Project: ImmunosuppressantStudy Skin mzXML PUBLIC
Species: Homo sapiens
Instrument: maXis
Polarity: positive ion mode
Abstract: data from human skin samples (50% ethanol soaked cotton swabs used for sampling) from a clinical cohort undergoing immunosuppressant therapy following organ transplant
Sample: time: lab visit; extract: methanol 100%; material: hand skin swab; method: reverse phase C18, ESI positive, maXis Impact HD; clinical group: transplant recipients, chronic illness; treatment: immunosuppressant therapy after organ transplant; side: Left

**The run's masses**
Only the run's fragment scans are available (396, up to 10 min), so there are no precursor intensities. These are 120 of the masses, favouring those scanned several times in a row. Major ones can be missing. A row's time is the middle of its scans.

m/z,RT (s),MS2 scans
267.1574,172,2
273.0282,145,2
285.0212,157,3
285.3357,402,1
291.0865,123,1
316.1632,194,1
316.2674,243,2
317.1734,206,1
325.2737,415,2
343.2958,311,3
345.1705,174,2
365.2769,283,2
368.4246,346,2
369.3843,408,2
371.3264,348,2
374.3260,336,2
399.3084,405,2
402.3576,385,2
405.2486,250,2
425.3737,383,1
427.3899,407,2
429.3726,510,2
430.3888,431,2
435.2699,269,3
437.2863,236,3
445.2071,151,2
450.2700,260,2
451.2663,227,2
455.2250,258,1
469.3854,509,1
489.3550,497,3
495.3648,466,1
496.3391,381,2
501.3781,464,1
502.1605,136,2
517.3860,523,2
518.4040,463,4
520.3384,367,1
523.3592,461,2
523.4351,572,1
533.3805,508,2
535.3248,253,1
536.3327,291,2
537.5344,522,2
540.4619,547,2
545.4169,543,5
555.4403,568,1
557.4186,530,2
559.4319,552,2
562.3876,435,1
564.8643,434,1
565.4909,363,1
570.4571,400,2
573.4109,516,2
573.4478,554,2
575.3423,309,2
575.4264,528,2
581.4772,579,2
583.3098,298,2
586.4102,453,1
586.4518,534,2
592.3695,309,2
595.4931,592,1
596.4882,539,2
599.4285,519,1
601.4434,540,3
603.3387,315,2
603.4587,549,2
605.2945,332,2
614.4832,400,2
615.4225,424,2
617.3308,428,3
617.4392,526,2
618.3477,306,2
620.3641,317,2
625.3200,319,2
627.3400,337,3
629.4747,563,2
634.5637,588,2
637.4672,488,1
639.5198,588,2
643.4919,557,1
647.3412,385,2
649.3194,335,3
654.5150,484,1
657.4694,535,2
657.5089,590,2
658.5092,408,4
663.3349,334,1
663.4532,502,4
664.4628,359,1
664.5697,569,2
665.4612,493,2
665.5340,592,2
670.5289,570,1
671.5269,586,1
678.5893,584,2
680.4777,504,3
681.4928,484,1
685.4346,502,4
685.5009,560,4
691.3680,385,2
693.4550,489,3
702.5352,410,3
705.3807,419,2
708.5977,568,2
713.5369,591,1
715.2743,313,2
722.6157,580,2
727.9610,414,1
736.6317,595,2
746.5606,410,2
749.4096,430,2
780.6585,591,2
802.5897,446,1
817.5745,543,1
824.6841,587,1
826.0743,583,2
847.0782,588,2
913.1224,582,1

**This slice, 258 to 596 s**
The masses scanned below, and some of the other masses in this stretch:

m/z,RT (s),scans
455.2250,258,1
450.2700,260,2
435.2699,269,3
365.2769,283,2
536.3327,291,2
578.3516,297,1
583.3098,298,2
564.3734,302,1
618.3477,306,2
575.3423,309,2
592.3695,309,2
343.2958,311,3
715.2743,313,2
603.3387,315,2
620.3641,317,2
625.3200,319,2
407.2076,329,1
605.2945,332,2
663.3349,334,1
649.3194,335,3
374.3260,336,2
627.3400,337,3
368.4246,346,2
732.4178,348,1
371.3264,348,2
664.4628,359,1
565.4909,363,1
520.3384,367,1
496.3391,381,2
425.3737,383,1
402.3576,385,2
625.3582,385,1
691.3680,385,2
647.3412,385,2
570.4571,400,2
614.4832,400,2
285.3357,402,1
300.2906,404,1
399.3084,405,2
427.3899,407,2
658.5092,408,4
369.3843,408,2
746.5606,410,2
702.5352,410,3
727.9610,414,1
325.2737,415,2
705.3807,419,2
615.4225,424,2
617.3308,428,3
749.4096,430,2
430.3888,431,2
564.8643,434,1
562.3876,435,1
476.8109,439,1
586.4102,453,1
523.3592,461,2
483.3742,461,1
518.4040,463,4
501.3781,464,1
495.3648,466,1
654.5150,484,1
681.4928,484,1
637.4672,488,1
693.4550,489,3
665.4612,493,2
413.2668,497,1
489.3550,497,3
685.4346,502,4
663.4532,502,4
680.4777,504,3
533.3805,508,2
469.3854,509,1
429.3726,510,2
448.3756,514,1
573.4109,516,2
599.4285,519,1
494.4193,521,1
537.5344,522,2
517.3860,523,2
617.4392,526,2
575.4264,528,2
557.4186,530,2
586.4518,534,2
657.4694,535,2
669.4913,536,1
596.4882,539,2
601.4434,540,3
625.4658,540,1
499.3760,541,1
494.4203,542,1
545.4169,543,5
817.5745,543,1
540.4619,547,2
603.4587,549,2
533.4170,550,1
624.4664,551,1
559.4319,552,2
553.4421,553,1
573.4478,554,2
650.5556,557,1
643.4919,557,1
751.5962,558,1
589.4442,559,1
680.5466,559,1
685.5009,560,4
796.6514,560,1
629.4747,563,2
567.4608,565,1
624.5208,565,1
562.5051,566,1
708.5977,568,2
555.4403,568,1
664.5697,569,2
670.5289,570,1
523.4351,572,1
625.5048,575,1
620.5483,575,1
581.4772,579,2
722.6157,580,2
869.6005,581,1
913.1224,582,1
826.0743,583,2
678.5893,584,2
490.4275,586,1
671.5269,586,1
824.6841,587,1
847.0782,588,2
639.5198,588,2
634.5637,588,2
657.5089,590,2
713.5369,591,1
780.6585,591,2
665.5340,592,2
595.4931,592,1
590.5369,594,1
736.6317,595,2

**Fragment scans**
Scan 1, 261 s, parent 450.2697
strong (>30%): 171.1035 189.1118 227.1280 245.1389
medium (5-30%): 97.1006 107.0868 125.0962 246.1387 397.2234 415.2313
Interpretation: Composition C21H40NO9+; not identified further. (p = 1.00). Class: Glycerolipids.
Assigned peaks: 415.2313 C21H35O8+ loss of H2O + NH3 | 397.2234 C21H33O7+ loss of 2 H2O + NH3 | 245.1389 C12H21O5+ | 227.1280 C12H19O4+ | 189.1118 C9H17O4+ | 171.1035 C12H13N+• | 125.0962 C8H13O+ | 97.1006 C7H13+

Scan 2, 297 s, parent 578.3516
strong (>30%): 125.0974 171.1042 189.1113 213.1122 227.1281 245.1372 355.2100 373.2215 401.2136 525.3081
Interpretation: Composition C28H52NO11+; not identified further. (p = 0.99). Class: Glycerolipids.
Assigned peaks: 525.3081 C28H45O9+ loss of 2 H2O + NH3 | 373.2215 C19H33O7+ | 355.2100 C19H31O6+ | 245.1372 C12H21O5+ | 227.1281 C12H19O4+ | 213.1122 C11H17O4+ | 189.1113 C9H17O4+ | 171.1042 C12H13N+•

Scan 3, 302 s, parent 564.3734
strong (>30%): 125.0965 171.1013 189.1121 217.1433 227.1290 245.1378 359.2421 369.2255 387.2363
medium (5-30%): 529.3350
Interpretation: Ion C28H54NO10+, likely [M+NH4]+ of C28H50O10; structure open. (p = 0.92).
Assigned peaks: 529.3350 C28H49O9+ loss of H2O + NH3 | 387.2363 C20H35O7+ | 359.2421 C19H35O6+ | 245.1378 C12H21O5+ | 227.1290 C12H19O4+ | 217.1433 C11H21O4+ | 189.1121 C9H17O4+ | 171.1013 C9H15O3+ | 125.0965 C8H13O+

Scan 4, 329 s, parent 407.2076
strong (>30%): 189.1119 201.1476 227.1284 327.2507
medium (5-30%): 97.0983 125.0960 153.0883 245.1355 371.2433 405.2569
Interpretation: Losses from the precursor: SO3 to 327.2507. No confident formula. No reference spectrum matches.

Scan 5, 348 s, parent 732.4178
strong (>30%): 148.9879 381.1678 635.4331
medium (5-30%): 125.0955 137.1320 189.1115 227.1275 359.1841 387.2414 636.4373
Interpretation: Low-mass fragments fit 137.1320 C10H17+. No confident formula. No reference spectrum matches.

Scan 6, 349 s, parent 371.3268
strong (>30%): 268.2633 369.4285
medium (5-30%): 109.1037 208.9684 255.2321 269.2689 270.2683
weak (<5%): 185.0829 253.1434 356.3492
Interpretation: Composition C21H43N2O3+; not identified further. (p = 0.99).
Assigned peaks: 268.2633 C17H34NO+ | 255.2321 C16H31O2+

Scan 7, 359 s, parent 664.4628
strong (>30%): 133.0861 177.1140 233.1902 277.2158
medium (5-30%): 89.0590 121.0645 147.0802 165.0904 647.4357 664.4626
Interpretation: Composition C34H66NO11+; not identified further. (p = 0.97).
Assigned peaks: 664.4626 C34H66NO11+ (precursor) | 647.4357 C34H63O11+ loss of NH3 | 277.2158 C18H29O2+ | 233.1902 C16H25O+ | 177.1140 C11H15NO+• | 165.0904 C10H13O2+ | 147.0802 C10H11O+ | 133.0861 C6H13O3+ | 121.0645 C8H9O+ | 89.0590 C4H9O2+

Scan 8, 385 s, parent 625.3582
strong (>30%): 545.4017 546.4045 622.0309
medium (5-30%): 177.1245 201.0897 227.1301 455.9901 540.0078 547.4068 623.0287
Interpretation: Losses from the precursor: SO3 to 545.4017. No confident formula. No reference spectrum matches.

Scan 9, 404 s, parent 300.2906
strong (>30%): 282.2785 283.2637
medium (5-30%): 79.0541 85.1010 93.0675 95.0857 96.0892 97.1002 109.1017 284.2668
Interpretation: Tentatively Palmitoylethanolamide, CCCCCCCCCCCCCCCC(=O)NCCO or a related isomer (C18H37NO2, [M+H]+). (p = 0.69). Class: Organonitrogen compounds.
Assigned peaks: 283.2637 C18H35O2+ loss of NH3 | 282.2785 C18H36NO+ loss of H2O | 109.1017 C8H13+ | 97.1002 C7H13+ | 95.0857 C7H11+ | 85.1010 C6H13+ | 79.0541 C6H7+

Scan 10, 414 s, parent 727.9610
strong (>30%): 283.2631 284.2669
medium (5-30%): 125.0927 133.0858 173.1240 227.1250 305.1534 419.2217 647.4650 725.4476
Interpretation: No confident formula. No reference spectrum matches.

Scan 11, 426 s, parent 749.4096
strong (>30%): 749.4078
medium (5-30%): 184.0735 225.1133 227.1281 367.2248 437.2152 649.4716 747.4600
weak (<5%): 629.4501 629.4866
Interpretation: No confident formula. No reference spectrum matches.

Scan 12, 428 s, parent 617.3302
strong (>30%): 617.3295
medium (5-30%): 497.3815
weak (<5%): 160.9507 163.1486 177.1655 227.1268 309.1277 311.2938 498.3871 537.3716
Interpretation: Losses from the precursor: SO3 to 537.3716. Low-mass fragments fit 163.1486 C12H19+. No confident formula. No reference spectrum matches.

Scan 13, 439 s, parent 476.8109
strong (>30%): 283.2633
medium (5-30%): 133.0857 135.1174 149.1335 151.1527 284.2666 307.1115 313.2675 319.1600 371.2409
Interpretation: Low-mass fragments fit 149.1335 C11H17+, 135.1174 C10H15+. No confident formula. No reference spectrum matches.

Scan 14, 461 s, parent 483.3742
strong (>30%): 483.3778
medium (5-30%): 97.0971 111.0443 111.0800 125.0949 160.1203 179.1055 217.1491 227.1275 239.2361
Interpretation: Low-mass fragments fit 111.0443 C6H7O2+. No confident formula. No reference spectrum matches.

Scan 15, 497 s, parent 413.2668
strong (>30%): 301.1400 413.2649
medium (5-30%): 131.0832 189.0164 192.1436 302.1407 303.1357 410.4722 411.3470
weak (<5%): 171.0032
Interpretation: Ion C24H38NaO4+, likely [M+Na]+ of C24H38O4; structure open. (p = 0.90).
Structure candidates for C24H38O4 [M+Na]+, most likely first: 0.26 Dioctyl Phthalate, CCCCCCCCOC(=O)c1ccccc1C(=O)OCCCCCCCC | 0.08 Diisooctyl phthalate, CC(C)CCCCCOC(=O)c1ccccc1C(=O)OCCCCCC(C)C | 0.66 other
Assigned peaks: 413.2649 C24H38NaO4+ (precursor) | 301.1400 C16H22NaO4+ | 189.0164 C8H6NaO4+

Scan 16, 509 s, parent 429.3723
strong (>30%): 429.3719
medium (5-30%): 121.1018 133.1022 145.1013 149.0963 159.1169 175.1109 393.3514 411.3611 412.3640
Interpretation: Ion C29H49O2+, likely [M+H]+ of C29H48O2; structure open. (p = 0.83). Class: Steroids and steroid derivatives.
Structure candidates for C29H48O2 [M+H]+, most likely first: 0.14 CCC(CCC(C)C1CCC2C3C(=O)C=C4CC(O)CCC4(C)C3CCC12C)C(C)C | 0.04 Stigmastane-3,6-dione, CCC(CCC(C)C1CCC2C3CC(=O)C4CC(=O)CCC4(C)C3CCC12C)C(C)C | 0.82 other
Assigned peaks: 411.3611 C29H47O+ loss of H2O | 393.3514 C29H45+ loss of 2 H2O | 175.1109 C12H15O+ | 159.1169 C12H15+ | 149.0963 C10H13O+ | 145.1013 C11H13+ | 133.1022 C10H13+ | 121.1018 C9H13+

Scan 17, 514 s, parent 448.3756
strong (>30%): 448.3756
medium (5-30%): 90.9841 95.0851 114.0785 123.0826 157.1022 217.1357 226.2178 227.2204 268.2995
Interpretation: Tentatively the lipid Cer 26:1;O2 (C26H51NO3, [M+Na]+). (p = 0.63).
Assigned peaks: 448.3756 C26H51NNaO3+ (precursor) | 268.2995 C18H38N+ | 226.2178 C14H28NO+ | 157.1022 C12H13+ | 95.0851 C7H11+

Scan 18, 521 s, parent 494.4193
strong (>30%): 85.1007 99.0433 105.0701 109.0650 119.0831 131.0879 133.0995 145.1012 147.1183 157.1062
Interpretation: Tentative composition C30H56NO4+. This ion alone may not settle the call.

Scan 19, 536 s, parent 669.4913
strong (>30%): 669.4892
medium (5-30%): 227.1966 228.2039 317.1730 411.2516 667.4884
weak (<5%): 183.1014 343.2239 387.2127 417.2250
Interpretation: Tentative composition C36H70NaO9+. This ion alone may not settle the call.

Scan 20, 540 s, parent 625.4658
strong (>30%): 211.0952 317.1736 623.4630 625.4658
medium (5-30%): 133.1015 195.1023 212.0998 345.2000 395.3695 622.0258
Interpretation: Tentatively CCCCCCCCCCCC(=O)OCCOCCOCCOCCOCCOC(=O)CCCCCCCCCCC or a related isomer (C34H66O8, [M+Na]+). This ion alone may not settle the call. (p = 0.59).
Assigned peaks: 211.0952 C9H16NaO4+ | 195.1023 C11H15O3+ | 133.1015 C10H13+

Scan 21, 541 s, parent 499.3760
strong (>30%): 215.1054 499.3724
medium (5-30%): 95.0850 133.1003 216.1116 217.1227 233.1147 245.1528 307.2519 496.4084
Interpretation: Tentative composition C30H52NaO4+. A better scan would help confirm this.

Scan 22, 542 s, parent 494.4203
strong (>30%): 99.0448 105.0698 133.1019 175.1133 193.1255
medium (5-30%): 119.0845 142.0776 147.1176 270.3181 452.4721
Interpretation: Tentative composition C30H56NO4+. A better scan would help confirm this.

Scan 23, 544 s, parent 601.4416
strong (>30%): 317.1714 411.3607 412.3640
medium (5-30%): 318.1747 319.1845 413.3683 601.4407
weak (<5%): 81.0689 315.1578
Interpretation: Tentative composition C37H61O6+. A better scan would help confirm this. Much of the strong signal is not assigned to this ion.

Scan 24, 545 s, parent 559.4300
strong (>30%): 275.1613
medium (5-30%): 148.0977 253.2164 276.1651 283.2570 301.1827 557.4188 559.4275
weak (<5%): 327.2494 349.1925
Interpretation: Tentative composition C33H60NaO5+. A better scan would help confirm this. (p = 0.73).
Assigned peaks: 559.4275 C33H60NaO5+ (precursor) | 327.2494 C17H36NaO4+ | 275.1613 C15H24NaO3+ | 253.2164 C16H29O2+

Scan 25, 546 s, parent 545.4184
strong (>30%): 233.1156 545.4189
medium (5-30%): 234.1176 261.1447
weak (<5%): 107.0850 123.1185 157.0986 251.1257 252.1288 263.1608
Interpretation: Tentative composition C34H57O5+. A better scan would help confirm this.

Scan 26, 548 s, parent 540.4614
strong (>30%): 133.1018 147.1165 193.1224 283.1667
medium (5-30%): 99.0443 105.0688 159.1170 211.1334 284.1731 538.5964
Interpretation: Low-mass fragments fit 159.1170 C12H15+, 147.1165 C11H15+, 133.1018 C10H13+. No confident formula. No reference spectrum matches.

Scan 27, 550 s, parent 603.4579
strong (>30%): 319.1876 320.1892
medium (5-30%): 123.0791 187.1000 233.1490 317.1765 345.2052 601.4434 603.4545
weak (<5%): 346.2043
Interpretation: Tentative composition C35H64NaO6+. (p = 0.56).
Structure candidates for C35H64O6 [M+Na]+, most likely first: 0.04 Longifolicin, CCCCCCCCCCCCCCC(O)C1CCC(C(O)CCC(O)CCCCCCCC2=CC(C)OC2=O)O1 | 0.04 Murisolin, CCCCCCCCCCCCC(O)C1CCC(C(O)CCCCCCCCCCC(O)CC2=CC(C)OC2=O)O1 | 0.03 Corossoline, CCCCCCCCCCCCC(O)C1CCC(C(O)CCCCC(O)CCCCCCCC2=CC(C)OC2=O)O1 | 0.89 other
Assigned peaks: 603.4545 C35H64NaO6+ (precursor) | 345.2052 C19H30NaO4+ | 319.1876 C17H28NaO4+ | 123.0791 C6H12NaO+

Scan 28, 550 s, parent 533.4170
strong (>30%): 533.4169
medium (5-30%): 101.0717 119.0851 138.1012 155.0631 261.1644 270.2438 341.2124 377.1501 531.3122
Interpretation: Low-mass fragments fit 119.0851 C9H11+, 101.0717 C4H9N2O+. No confident formula. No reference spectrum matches.

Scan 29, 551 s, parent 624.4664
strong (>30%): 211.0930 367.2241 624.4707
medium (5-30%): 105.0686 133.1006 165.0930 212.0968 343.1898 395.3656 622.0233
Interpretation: Low-mass fragments fit 133.1006 C10H13+. No confident formula. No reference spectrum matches.

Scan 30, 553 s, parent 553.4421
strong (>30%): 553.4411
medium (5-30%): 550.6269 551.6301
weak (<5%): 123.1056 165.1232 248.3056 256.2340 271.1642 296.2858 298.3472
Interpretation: Low-mass fragments fit 165.1232 C6H17N2O3+. No confident formula. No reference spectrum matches.

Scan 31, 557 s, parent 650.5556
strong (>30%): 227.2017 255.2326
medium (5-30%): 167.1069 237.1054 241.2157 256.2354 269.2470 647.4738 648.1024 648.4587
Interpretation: Ranked ion formulas (unconfirmed): C36H76NO8+, score 0.29. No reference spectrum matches.

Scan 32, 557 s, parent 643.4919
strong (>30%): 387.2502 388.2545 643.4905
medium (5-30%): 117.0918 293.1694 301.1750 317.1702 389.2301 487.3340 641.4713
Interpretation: Low-mass fragments fit 117.0918 C6H13O2+. No confident formula. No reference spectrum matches.

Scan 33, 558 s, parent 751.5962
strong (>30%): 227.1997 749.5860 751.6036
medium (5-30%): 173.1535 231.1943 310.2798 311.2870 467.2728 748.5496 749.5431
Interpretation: No confident formula. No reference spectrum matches.

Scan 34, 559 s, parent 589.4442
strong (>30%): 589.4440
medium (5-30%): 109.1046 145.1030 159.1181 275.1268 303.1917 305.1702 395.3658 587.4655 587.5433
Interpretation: Tentative composition C36H61O6+. A better scan would help confirm this.

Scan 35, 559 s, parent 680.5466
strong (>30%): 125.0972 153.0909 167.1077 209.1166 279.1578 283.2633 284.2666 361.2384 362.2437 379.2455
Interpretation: Low-mass fragments fit 167.1077 C10H15O2+, 125.0972 C8H13O+. No confident formula. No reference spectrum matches.

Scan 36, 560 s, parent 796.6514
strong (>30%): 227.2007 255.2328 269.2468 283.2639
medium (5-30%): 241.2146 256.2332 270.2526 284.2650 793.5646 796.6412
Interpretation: No confident formula. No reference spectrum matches.

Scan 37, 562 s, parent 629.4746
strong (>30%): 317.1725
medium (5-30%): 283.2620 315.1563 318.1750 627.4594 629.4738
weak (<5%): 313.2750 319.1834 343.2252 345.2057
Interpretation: Tentative composition C37H66NaO6+. This ion alone may not settle the call. (p = 0.63).
Assigned peaks: 629.4738 C37H66NaO6+ (precursor) | 317.1725 C17H26NaO4+ | 315.1563 C17H24NaO4+ | 283.2620 C18H35O2+

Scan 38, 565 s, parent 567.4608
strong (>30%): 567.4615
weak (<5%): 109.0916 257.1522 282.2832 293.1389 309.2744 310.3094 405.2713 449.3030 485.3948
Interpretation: Tentative composition C32H64NaO6+. This ion alone may not settle the call.

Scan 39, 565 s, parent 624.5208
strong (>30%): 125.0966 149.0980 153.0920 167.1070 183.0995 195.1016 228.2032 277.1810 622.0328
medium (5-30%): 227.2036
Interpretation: Tentative composition C37H70NO6+. A better scan would help confirm this.

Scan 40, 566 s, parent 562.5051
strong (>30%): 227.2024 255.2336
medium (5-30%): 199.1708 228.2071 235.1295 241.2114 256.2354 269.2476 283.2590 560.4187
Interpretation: Tentative composition C32H68NO6+. A better scan would help confirm this.

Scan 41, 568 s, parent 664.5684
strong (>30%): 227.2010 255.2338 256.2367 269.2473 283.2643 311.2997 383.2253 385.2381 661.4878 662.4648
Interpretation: No confident formula. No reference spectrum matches.

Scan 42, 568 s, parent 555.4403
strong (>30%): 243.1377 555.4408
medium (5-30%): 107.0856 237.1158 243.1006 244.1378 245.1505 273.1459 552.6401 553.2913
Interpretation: Tentative composition C36H59O4+. (p = 0.83).
Assigned peaks: 555.4408 C36H59O4+ (precursor) | 243.1377 C16H19O2+ | 243.1006 C15H15O3+ | 107.0856 C8H11+

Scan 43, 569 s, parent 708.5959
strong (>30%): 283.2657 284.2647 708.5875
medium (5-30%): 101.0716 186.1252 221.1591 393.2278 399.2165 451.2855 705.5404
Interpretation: Low-mass fragments fit 101.0716 C4H9N2O+. No confident formula. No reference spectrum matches.

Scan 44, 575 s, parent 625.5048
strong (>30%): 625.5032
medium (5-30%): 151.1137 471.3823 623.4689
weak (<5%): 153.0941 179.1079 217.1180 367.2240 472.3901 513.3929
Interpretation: No confident formula. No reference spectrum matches.

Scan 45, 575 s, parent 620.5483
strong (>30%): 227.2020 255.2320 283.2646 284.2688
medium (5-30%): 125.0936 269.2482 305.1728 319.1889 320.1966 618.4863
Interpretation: No confident formula. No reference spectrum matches.

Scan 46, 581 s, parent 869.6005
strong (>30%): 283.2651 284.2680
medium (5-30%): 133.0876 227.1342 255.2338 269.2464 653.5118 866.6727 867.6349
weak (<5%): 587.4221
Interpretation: Tentatively the lipid PS 41:5 (C47H82NO10P, [M+NH4]+). (p = 0.58).
Assigned peaks: 283.2651 C18H35O2+ | 269.2464 C17H33O2+

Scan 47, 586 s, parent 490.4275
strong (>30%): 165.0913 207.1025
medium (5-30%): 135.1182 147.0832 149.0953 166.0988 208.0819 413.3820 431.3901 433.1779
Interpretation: Likely alpha-TOCHOPHERYL ACETATE, CC(=O)Oc1c(C)c(C)c2c(c1C)CCC(C)(CCCC(C)CCCC(C)CCCC(C)C)O2 or a close isomer (C31H52O3, [M+NH4]+). A better scan would help confirm this. (p = 0.81).
Structure candidates for C31H52O3 [M+NH4]+, most likely first: 0.23 alpha-TOCHOPHERYL ACETATE, CC(=O)Oc1c(C)c(C)c2c(c1C)CCC(C)(CCCC(C)CCCC(C)CCCC(C)C)O2 | 0.09 CC(=O)Oc1c(C)c(C)c2c(c1C)CCC(C)(CCCCC(C)CCCC(C)CCC(C)C)O2 | 0.09 CCCCCCCCCCCCCCCCC1(C)CCc2c(C)c(OC(C)=O)c(C)c(C)c2O1 | 0.06 CCC(CCCC(C)CCCC(C)C)CCC1(C)CCc2c(C)c(OC(C)=O)c(C)c(C)c2O1 | 0.05 CCC(C)CCCC(C)CCCC(C)CCC1(C)CCc2c(C)c(OC(C)=O)c(C)c(C)c2O1 | 0.48 other
Assigned peaks: 431.3901 C29H51O2+ loss of C2H5NO | 207.1025 C12H15O3+ | 165.0913 C10H13O2+ | 149.0953 C10H13O+

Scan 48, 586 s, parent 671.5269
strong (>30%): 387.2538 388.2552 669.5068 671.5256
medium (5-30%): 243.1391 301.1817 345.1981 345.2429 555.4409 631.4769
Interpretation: No confident formula. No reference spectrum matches.

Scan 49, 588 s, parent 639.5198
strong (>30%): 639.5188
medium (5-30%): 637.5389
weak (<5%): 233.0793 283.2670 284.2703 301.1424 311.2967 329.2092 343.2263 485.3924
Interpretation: No confident formula. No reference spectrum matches.

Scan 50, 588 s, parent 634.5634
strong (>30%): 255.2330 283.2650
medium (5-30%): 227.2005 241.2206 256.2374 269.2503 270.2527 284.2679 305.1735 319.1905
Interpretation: Tentative composition C36H76NO7+. (p = 0.66).
Structure candidates for C36H72O7 [M+NH4]+, most likely first: 0.42 CCCCCCCCCCCCCCCC(=O)OCCOCCOCCOCCOCCOCCCCCCCCCC | 0.58 other
Assigned peaks: 283.2650 C18H35O2+ | 255.2330 C16H31O2+ | 227.2005 C14H27O2+

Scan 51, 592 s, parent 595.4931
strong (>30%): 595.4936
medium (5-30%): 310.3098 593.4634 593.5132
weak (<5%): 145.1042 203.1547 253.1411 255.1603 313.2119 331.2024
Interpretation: Tentative composition C34H68NaO6+. This ion alone may not settle the call.

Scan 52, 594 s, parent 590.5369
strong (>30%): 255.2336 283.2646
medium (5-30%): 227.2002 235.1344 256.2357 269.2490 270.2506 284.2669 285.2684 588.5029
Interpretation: Tentative composition C34H72NO6+. A better scan would help confirm this. (p = 0.76).
Assigned peaks: 283.2646 C18H35O2+ | 269.2490 C17H33O2+ | 255.2336 C16H31O2+ | 227.2002 C14H27O2+

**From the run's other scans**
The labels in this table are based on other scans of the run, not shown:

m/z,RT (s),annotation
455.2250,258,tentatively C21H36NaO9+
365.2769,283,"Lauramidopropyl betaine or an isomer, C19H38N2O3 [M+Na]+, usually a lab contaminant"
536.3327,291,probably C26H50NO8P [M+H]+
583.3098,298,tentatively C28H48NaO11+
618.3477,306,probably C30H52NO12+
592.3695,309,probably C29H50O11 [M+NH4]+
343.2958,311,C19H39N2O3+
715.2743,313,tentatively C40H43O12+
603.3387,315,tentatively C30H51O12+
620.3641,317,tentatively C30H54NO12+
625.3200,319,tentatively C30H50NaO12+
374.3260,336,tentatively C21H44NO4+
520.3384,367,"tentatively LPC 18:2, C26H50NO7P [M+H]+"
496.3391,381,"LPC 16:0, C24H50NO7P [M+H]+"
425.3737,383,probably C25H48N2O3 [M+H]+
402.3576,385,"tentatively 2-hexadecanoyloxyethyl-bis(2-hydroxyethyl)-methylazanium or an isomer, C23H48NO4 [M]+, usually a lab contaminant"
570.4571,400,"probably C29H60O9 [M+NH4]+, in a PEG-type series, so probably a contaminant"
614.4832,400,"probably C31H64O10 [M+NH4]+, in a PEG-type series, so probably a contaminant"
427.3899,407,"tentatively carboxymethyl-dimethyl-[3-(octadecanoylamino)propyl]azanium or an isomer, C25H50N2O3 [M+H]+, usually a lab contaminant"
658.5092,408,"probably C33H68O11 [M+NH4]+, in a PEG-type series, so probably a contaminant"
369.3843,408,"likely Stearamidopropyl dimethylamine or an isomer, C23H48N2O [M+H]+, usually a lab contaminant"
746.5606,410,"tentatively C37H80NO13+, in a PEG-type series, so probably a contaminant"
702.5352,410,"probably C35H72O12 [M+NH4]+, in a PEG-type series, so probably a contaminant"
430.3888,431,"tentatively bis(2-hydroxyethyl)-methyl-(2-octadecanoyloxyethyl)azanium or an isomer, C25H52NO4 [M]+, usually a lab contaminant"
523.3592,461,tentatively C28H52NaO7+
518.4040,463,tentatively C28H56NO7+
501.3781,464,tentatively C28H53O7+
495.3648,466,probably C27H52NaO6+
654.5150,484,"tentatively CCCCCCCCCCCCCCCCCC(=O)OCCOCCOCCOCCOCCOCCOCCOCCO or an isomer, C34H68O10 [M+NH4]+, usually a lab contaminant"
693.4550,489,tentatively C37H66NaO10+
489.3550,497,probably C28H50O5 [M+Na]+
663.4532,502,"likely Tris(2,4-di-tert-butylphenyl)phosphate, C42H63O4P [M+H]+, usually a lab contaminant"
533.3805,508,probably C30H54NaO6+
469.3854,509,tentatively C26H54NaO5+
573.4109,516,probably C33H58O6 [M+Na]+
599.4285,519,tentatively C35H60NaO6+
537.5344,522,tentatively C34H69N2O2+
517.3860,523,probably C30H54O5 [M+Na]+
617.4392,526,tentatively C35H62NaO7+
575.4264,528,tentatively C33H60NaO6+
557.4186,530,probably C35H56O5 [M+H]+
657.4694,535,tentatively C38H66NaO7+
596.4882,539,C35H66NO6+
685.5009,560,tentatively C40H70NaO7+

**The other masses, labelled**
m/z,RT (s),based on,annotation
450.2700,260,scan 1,C21H40NO9+
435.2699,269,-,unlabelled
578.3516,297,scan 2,C28H52NO11+
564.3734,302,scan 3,probably C28H50O10 [M+NH4]+
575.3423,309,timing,probably [M+H]+ of the molecule that gives 592.3695 (C29H50O11)
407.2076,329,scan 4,unlabelled
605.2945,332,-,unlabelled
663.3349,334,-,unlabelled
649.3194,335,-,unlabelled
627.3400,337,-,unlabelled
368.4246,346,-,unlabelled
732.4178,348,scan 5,unlabelled
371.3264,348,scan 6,C21H43N2O3+
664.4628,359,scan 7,C34H66NO11+
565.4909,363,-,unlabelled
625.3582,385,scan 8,unlabelled
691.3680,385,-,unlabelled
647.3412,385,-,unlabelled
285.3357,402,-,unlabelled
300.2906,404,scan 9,"tentatively Palmitoylethanolamide or an isomer, C18H37NO2 [M+H]+"
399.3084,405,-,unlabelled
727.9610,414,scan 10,unlabelled
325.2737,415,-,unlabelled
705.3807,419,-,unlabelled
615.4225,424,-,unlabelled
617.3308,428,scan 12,unlabelled
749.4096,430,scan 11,unlabelled
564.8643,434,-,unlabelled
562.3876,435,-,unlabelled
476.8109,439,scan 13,unlabelled
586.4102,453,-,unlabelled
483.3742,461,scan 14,unlabelled
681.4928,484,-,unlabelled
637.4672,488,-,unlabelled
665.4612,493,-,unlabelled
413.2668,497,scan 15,probably C24H38O4 [M+Na]+
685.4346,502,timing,"probably [M+Na]+ of the molecule that gives 663.4532 (likely Tris(2,4-di-tert-butylphenyl)phosphate), usually a lab contaminant"
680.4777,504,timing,"probably [M+NH4]+ of the molecule that gives 663.4532 (likely Tris(2,4-di-tert-butylphenyl)phosphate), usually a lab contaminant"
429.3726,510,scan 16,probably C29H48O2 [M+H]+
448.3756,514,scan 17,"tentatively Cer 26:1;O2, C26H51NO3 [M+Na]+"
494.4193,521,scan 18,tentatively C30H56NO4+
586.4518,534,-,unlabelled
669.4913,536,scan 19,tentatively C36H70NaO9+
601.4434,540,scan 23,tentatively C37H61O6+ (the spectrum may be mixed)
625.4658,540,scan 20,"tentatively CCCCCCCCCCCC(=O)OCCOCCOCCOCCOCCOC(=O)CCCCCCCCCCC or an isomer, C34H66O8 [M+Na]+, usually a lab contaminant"
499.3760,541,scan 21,tentatively C30H52NaO4+
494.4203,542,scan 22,tentatively C30H56NO4+
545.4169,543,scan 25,tentatively C34H57O5+
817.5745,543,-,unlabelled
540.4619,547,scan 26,unlabelled
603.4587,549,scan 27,tentatively C35H64NaO6+
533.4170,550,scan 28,unlabelled
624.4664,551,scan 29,unlabelled
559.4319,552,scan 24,tentatively C33H60NaO5+
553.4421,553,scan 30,unlabelled
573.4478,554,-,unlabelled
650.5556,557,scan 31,unlabelled
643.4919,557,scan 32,unlabelled
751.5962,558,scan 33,unlabelled
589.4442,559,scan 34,tentatively C36H61O6+
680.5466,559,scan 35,unlabelled
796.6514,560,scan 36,unlabelled
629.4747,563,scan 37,tentatively C37H66NaO6+
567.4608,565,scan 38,tentatively C32H64NaO6+
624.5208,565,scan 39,tentatively C37H70NO6+
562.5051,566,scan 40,tentatively C32H68NO6+
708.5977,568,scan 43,unlabelled
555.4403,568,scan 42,tentatively C36H59O4+
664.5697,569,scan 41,unlabelled
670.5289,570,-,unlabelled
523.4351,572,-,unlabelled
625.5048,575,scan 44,unlabelled
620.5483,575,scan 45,unlabelled
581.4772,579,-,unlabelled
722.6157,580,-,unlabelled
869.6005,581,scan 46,"tentatively PS 41:5, C47H82NO10P [M+NH4]+"
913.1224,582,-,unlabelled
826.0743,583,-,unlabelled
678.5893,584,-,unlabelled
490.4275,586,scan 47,"likely alpha-TOCHOPHERYL ACETATE or an isomer, C31H52O3 [M+NH4]+"
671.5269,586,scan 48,unlabelled
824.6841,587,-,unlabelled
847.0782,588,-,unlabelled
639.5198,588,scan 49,unlabelled
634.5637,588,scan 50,tentatively C36H76NO7+
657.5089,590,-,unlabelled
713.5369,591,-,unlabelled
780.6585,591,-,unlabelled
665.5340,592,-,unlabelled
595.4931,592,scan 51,tentatively C34H68NaO6+
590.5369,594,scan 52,tentatively C34H72NO6+
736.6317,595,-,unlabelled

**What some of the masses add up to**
- At 309 s, 2 masses probably come from one molecule, C29H50O11: 592.3695 [M+NH4]+ and 575.3423 [M+H]+.
- At 502 s, 3 masses probably come from one molecule, likely Tris(2,4-di-tert-butylphenyl)phosphate (C42H63O4P), usually a lab contaminant: 663.4532 [M+H]+, 685.4346 [M+Na]+ and 680.4777 [M+NH4]+.